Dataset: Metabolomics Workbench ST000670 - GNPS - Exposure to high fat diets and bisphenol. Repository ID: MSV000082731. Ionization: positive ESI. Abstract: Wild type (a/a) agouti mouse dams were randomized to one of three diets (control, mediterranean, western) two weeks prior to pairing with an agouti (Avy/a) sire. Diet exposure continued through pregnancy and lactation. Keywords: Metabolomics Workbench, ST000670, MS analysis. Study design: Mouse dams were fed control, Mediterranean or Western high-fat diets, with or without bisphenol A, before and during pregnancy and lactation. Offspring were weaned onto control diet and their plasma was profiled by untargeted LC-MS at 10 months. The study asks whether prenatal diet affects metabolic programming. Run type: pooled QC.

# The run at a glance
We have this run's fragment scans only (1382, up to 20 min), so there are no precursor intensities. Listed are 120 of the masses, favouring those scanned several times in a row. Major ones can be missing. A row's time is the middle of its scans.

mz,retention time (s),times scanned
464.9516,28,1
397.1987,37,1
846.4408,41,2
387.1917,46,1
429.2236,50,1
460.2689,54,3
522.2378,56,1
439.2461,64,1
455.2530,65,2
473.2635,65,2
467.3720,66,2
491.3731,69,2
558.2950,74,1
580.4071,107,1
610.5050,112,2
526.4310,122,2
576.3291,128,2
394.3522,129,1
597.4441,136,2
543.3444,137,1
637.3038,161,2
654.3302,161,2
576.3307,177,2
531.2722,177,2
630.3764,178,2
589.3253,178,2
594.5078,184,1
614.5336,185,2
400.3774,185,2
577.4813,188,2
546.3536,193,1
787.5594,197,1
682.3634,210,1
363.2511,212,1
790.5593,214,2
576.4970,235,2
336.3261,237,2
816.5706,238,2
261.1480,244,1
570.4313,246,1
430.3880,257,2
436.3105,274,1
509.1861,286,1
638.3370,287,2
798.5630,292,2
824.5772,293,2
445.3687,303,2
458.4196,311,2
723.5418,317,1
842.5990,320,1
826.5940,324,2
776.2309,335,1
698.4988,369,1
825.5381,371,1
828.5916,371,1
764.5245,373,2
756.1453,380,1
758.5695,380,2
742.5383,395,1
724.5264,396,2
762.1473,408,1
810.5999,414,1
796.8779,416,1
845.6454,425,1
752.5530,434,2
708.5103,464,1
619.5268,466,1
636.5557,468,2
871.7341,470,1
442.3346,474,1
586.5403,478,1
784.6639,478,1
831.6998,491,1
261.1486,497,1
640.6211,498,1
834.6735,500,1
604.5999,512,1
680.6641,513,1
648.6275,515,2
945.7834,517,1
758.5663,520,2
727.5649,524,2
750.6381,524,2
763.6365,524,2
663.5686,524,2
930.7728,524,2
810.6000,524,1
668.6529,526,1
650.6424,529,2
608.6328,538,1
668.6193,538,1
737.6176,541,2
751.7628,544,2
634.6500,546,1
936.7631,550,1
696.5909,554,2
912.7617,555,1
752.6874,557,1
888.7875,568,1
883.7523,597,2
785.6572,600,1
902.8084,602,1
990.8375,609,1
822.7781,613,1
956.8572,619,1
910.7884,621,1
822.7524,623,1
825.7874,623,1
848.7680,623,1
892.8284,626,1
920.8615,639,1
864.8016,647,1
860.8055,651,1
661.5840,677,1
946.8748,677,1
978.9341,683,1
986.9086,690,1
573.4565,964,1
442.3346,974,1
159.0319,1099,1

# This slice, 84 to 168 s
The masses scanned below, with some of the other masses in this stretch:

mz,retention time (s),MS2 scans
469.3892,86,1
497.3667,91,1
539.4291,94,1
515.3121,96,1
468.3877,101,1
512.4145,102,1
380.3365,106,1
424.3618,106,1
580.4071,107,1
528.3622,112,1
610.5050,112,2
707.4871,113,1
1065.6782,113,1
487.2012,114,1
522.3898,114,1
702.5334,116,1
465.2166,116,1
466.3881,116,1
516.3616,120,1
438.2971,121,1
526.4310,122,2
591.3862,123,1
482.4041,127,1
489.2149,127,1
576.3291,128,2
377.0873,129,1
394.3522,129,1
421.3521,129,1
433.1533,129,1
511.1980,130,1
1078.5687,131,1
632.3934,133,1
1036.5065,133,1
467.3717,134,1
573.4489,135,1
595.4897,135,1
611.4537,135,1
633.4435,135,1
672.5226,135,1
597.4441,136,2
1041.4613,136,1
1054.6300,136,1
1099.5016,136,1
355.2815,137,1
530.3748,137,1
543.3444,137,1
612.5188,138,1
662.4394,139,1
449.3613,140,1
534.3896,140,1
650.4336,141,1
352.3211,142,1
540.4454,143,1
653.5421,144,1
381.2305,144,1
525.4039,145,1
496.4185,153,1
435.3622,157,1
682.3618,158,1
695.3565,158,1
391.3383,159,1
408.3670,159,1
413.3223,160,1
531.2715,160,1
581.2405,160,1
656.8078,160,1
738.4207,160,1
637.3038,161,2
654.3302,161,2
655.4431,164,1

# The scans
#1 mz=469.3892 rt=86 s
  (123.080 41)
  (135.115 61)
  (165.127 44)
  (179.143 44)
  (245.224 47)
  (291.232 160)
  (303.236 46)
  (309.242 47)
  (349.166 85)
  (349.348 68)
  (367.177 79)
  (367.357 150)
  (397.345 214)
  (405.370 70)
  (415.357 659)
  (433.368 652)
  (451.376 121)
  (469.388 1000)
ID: Likely formula C28H52O5 ([M+H]+, ion C28H53O5+).
Fragment ions: m/z 469.388 C28H53O5+ precursor; m/z 451.376 C28H51O4+ (loss of H2O); m/z 433.368 C28H49O3+ (loss of 2 H2O); m/z 415.357 C28H47O2+ (loss of 3 H2O); m/z 405.370 C27H49O2+ (loss of CH2O2 + H2O); m/z 397.345 C28H45O+; m/z 367.357 C24H47O2+; m/z 349.348 C24H45O+; m/z 309.242 C19H33O3+; m/z 179.143 C12H19O+; m/z 165.127 C11H17O+; m/z 123.080 C8H11O+

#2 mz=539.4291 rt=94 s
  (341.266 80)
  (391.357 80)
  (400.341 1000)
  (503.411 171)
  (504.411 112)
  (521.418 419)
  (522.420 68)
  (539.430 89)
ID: Best ion formula, uncertain: C32H59O6+. Some main peaks are unassigned, so the spectrum may be mixed.

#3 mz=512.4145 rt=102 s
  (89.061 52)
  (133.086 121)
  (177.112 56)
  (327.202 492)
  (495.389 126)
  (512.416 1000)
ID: Likely formula C26H54O8 ([M+NH4]+, ion C26H58NO8+). Class: Organooxygen compounds.
Candidates for C26H54O8 [M+NH4]+, with the chance of each: Dodecylheptaglycol, CCCCCCCCCCCCOCCOCCOCCOCCOCCOCCOCCO 0.18; CCCCCCCCCCC(C)OCCOCCOCCOCCOCCOCCOCCO (in silico) 0.07; CCCCCCCC(CCCC)OCCOCCOCCOCCOCCOCCOCCO 0.06; not listed 0.69
Fragment ions: m/z 512.416 C26H58NO8+ precursor; m/z 495.389 C26H55O8+ (loss of NH3); m/z 327.202 C14H31O8+; m/z 177.112 C8H17O4+; m/z 133.086 C6H13O3+

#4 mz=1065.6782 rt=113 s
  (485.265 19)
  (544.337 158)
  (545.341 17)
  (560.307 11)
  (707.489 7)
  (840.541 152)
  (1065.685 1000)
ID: Best ion formula, uncertain: C52H104N2NaO14P2+. Another ion of the same compound would help confirm this.

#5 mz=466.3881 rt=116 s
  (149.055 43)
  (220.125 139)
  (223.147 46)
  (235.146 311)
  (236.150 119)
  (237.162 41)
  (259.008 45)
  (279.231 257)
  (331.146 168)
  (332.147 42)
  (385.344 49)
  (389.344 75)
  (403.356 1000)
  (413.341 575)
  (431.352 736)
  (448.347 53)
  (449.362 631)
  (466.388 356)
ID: Composition C28H52NO4+; not identified further.
Fragment ions: m/z 466.388 C28H52NO4+ precursor; m/z 449.362 C28H49O4+ (loss of NH3); m/z 431.352 C28H47O3+ (loss of H2O + NH3); m/z 413.341 C28H45O2+ (loss of 2 H2O + NH3); m/z 403.356 C27H47O2+ (loss of CH5NO2); m/z 385.344 C27H45O+; m/z 279.231 C18H31O2+; m/z 237.162 C18H21+; m/z 223.147 C17H19+

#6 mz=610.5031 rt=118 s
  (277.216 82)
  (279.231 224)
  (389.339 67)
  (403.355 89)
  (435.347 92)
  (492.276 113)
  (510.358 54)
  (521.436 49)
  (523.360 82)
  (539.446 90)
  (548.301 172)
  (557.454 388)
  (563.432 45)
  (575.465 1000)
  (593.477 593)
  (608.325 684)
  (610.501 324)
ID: Likely formula C36H64O6 ([M+NH4]+, ion C36H68NO6+).
Fragment ions: m/z 610.501 C36H68NO6+ precursor; m/z 593.477 C36H65O6+ (loss of NH3); m/z 575.465 C36H63O5+ (loss of H2O + NH3); m/z 557.454 C36H61O4+ (loss of 2 H2O + NH3); m/z 539.446 C36H59O3+; m/z 521.436 C36H57O2+; m/z 435.347 C27H47O4+; m/z 403.355 C27H47O2+; m/z 389.339 C26H45O2+; m/z 279.231 C18H31O2+; m/z 277.216 C18H29O2+

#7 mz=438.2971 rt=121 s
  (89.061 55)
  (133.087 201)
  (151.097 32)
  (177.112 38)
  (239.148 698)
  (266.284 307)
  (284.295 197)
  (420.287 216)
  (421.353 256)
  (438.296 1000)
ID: Best ion formula, uncertain: C21H45NO6P+.

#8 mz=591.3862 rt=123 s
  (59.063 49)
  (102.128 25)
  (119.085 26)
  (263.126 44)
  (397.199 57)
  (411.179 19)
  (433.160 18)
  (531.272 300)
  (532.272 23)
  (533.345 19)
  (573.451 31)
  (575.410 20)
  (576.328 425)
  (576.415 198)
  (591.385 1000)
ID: Best ion formula, uncertain: C29H60KO9+. Another ion of the same compound would help confirm this.

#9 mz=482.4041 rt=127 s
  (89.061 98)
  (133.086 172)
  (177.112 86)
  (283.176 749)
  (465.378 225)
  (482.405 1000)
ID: Likely formula C25H52O7 ([M+NH4]+, ion C25H56NO7+). Class: Organooxygen compounds.
Candidates for C25H52O7 [M+NH4]+, with the chance of each: CCCCCCCCCCCCCOCCOCCOCCOCCOCCOCCO 0.22; CCCCCCCCCCCC(C)OCCOCCOCCOCCOCCOCCO (in silico) 0.10; not listed 0.68
Fragment ions: m/z 482.405 C25H56NO7+ precursor; m/z 465.378 C25H53O7+ (loss of NH3); m/z 283.176 C12H27O7+

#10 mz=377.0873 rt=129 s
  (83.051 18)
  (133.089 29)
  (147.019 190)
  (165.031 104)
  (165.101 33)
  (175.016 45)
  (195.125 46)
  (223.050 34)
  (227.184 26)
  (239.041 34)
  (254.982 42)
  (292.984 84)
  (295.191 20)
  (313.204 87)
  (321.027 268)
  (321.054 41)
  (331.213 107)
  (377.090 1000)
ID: Neutral losses: C4H8 to 321.027. Formula: undetermined. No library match.

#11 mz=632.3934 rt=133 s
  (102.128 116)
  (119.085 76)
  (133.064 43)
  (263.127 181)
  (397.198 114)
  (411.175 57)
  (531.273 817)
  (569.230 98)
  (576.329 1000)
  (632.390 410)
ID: Fragments with one fitting formula: 119.085 C9H11+, 102.128 C6H16N+. Formula: undetermined. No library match.

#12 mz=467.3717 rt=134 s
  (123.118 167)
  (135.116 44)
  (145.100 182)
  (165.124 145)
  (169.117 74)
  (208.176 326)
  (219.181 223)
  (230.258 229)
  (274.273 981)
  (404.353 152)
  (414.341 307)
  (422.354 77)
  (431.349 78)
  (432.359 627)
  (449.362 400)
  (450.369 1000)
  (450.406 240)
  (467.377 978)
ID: Neutral losses: H2O to 449.362. Fragments with one fitting formula: 123.118 C9H15+. Formula: undetermined. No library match.

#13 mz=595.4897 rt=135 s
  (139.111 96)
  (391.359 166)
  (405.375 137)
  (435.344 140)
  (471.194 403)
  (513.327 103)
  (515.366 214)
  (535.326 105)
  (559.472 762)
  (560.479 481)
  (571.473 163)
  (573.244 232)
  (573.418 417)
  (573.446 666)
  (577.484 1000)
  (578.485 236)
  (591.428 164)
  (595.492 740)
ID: Best ion formula, uncertain: C36H67O6+. This scan alone may not settle the call.

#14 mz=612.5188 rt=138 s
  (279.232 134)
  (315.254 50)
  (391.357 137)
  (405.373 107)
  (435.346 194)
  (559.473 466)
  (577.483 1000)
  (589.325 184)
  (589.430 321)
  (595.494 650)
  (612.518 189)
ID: Likely formula C36H66O6 ([M+NH4]+, ion C36H70NO6+).
Fragment ions: m/z 612.518 C36H70NO6+ precursor; m/z 595.494 C36H67O6+ (loss of NH3); m/z 577.483 C36H65O5+ (loss of H2O + NH3); m/z 559.473 C36H63O4+ (loss of 2 H2O + NH3); m/z 405.373 C27H49O2+; m/z 391.357 C26H47O2+; m/z 315.254 C18H35O4+; m/z 279.232 C18H31O2+

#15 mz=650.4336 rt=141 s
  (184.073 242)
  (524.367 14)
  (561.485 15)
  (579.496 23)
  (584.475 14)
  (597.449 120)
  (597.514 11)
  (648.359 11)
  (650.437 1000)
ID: Tentatively the lipid PS O-27:1 (C33H64NO9P, [M+H]+). This scan alone may not settle the call.
Fragment ions: m/z 650.437 C33H65NO9P+ precursor; m/z 184.073 C5H15NO4P+

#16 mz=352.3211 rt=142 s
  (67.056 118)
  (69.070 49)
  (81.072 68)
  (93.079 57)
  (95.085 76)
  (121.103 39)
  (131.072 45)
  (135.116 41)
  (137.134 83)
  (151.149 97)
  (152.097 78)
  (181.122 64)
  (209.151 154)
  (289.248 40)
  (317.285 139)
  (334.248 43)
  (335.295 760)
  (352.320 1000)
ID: Neutral losses: NH3 to 335.295, H2O + NH3 to 317.285. Candidate ion formulas, none certain: C22H42NO2+ 0.87. If right, neutral C22H41NO2, [M+H]+. Assuming C22H42NO2+: assigned ions: 335.295 C22H39O2+, 317.285 C22H37O+, 181.122 C11H17O2+, 151.149 C11H19+, 95.085 C7H11+, 69.070 C5H9+. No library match.

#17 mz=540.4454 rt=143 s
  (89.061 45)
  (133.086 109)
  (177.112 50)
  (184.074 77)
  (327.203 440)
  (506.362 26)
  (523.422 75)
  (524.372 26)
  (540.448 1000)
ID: Likely formula C28H58O8 ([M+NH4]+, ion C28H62NO8+).
Candidates for C28H58O8 [M+NH4]+, with the chance of each: CCCCCCCCCCCCCCOCCOCCOCCOCCOCCOCCOCCO 0.41; CCCCCCCCCCCCC(C)OCCOCCOCCOCCOCCOCCOCCO (in silico) 0.06; not listed 0.53
Fragment ions: m/z 540.448 C28H62NO8+ precursor; m/z 523.422 C28H59O8+ (loss of NH3); m/z 327.203 C14H31O8+

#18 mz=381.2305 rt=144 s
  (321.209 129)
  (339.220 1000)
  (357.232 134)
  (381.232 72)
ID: Neutral losses: C2H2O to 339.220, C2H4O2 to 321.209. Formula: undetermined. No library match.

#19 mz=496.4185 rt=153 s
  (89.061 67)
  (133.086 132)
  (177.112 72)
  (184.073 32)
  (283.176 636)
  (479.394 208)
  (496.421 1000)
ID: Likely formula C26H54O7 ([M+NH4]+, ion C26H58NO7+). Class: Organooxygen compounds.
Fragment ions: m/z 496.421 C26H58NO7+ precursor; m/z 479.394 C26H55O7+ (loss of NH3); m/z 283.176 C12H27O7+

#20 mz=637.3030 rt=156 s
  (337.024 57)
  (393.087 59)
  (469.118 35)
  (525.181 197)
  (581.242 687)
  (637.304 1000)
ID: Best ion formula, uncertain: C33H51O8P2+. Another ion of the same compound would help confirm this.
Fragment ions: m/z 637.304 C33H51O8P2+ precursor; m/z 581.242 C29H43O8P2+ (loss of C4H8); m/z 525.181 C25H35O8P2+; m/z 469.118 C21H27O8P2+; m/z 393.087 C15H23O8P2+

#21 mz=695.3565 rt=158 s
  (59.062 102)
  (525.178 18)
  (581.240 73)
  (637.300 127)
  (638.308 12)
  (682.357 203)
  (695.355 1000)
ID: Best ion formula, uncertain: C35H57N2O8P2+. Another ion of the same compound would help confirm this.

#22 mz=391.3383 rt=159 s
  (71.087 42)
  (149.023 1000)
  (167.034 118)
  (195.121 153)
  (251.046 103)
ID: Best ion formula, uncertain: C22H47O5+. This scan alone may not settle the call.

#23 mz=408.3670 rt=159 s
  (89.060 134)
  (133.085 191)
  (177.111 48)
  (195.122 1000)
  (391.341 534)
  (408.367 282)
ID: Tentatively 2-[2-[2-(2-tetradecoxyethoxy)ethoxy]ethoxy]ethanol, CCCCCCCCCCCCCCOCCOCCOCCOCCO or a related isomer (C22H46O5, [M+NH4]+). Class: Organooxygen compounds.
Fragment ions: m/z 408.367 C22H50NO5+ precursor; m/z 391.341 C22H47O5+ (loss of NH3); m/z 195.122 C8H19O5+

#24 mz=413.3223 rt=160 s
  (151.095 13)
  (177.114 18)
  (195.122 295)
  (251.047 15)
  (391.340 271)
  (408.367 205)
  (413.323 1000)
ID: Elutes with scan 23, and the two masses fit one molecule, C22H46O5, as [M+NH4]+ there and [M+Na]+ here. So this ion is probably C22H46NaO5+.

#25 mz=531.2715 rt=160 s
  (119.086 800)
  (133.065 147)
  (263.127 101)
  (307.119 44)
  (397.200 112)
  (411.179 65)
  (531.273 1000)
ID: Fragments with one fitting formula: 119.086 C9H11+. Candidate ion formulas, none certain: C26H44O9P+ 0.34; C33H39O6+ 0.17. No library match.

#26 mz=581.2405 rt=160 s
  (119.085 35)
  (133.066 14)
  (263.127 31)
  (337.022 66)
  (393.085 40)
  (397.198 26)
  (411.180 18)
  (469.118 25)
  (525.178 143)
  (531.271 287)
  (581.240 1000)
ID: Neutral losses: C4H8 to 525.178. Fragments with one fitting formula: 119.085 C9H11+. Formula: undetermined. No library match.

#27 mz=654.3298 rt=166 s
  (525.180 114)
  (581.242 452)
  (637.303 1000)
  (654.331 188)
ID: Tentatively CC(C)(C)c1ccc(OP2(=O)OCC3(CO2)COP(=O)(Oc2ccc(C(C)(C)C)cc2C(C)(C)C)OC3)c(C(C)(C)C)c1 (C33H50O8P2, [M+NH4]+).
Candidates for C33H50O8P2 [M+NH4]+, with the chance of each: CC(C)(C)c1ccc(OP2(=O)OCC3(CO2)COP(=O)(Oc2ccc(C(C)(C)C)cc2C(C)(C)C)OC3)c(C(C)(C)C)c1 0.63; not listed 0.37
Fragment ions: m/z 654.331 C33H54NO8P2+ precursor; m/z 637.303 C33H51O8P2+ (loss of NH3); m/z 581.242 C29H43O8P2+ (loss of C4H11N); m/z 525.180 C25H35O8P2+

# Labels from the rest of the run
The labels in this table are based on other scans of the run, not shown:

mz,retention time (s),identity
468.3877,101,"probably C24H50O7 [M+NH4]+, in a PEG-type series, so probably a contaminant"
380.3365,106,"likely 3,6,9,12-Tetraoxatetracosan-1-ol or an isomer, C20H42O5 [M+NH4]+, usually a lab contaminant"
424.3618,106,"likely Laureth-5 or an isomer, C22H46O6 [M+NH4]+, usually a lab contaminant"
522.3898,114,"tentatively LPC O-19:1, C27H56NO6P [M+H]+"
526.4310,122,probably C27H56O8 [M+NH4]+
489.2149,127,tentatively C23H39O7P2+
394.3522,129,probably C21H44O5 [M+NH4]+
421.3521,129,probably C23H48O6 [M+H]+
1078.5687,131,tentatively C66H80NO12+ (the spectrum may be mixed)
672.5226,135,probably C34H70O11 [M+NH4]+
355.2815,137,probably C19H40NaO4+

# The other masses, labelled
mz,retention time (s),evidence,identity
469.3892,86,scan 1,probably C28H52O5 [M+H]+
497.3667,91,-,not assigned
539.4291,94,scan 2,tentatively C32H59O6+ (the spectrum may be mixed)
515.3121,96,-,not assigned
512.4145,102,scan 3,"probably C26H54O8 [M+NH4]+, in a PEG-type series, so probably a contaminant"
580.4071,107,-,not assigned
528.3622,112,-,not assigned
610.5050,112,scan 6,probably C36H64O6 [M+NH4]+
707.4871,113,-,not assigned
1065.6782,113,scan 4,tentatively C52H104N2NaO14P2+
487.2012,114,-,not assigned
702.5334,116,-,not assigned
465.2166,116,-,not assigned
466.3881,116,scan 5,C28H52NO4+
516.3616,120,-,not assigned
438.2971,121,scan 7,tentatively C21H45NO6P+
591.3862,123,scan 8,tentatively C29H60KO9+
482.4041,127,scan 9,probably C25H52O7 [M+NH4]+
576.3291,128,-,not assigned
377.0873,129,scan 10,not assigned
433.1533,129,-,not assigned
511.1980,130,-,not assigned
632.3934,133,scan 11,not assigned
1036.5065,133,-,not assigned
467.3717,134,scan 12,not assigned
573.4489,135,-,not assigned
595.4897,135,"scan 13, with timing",probably [M+H]+ of the molecule that gives 612.5188 (C36H66O6)
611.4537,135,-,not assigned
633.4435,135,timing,probably [M+K]+ of the molecule that gives 612.5188 (C36H66O6)
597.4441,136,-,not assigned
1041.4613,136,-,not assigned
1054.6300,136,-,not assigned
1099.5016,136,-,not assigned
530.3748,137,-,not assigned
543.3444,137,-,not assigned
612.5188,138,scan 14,probably C36H66O6 [M+NH4]+
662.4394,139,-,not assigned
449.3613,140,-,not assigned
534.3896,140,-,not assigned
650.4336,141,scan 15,"tentatively PS O-27:1, C33H64NO9P [M+H]+"
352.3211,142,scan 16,not assigned
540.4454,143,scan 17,"probably C28H58O8 [M+NH4]+, in a PEG-type series, so probably a contaminant"
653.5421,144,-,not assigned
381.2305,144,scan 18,not assigned
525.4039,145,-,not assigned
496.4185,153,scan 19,"probably C26H54O7 [M+NH4]+, in a PEG-type series, so probably a contaminant"
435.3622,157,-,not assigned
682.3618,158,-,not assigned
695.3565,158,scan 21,tentatively C35H57N2O8P2+
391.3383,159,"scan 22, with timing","probably [M+H]+ of the molecule that gives 408.3670 (C22H46O5), usually a lab contaminant"
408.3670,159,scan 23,"tentatively 2-[2-[2-(2-tetradecoxyethoxy)ethoxy]ethoxy]ethanol or an isomer, C22H46O5 [M+NH4]+, usually a lab contaminant"
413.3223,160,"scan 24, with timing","probably [M+Na]+ of the molecule that gives 408.3670 (C22H46O5), usually a lab contaminant"
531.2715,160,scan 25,not assigned
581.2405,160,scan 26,not assigned
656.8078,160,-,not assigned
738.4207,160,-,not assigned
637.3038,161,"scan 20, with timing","probably [M+H]+ of the molecule that gives 654.3302 (C33H50O8P2), usually a lab contaminant"
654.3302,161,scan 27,"tentatively CC(C)(C)c1ccc(OP2(=O)OCC3(CO2)COP(=O)(Oc2ccc(C(C)(C)C)cc2C(C)(C)C)OC3)c(C(C)(C)C)c1, C33H50O8P2 [M+NH4]+, usually a lab contaminant"
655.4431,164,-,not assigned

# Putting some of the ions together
- At 138 s, 3 masses probably come from one molecule, C36H66O6: 612.5188 [M+NH4]+, 595.4897 [M+H]+ and 633.4435 [M+K]+.
- At 159 s, 3 masses probably come from one molecule, tentatively 2-[2-[2-(2-tetradecoxyethoxy)ethoxy]ethoxy]ethanol or an isomer (C22H46O5), usually a lab contaminant: 408.3670 [M+NH4]+, 391.3383 [M+H]+ and 413.3223 [M+Na]+.
- At 161 s, 2 masses probably come from one molecule, tentatively CC(C)(C)c1ccc(OP2(=O)OCC3(CO2)COP(=O)(Oc2ccc(C(C)(C)C)cc2C(C)(C)C)OC3)c(C(C)(C)C)c1 (C33H50O8P2), usually a lab contaminant: 654.3302 [M+NH4]+ and 637.3038 [M+H]+.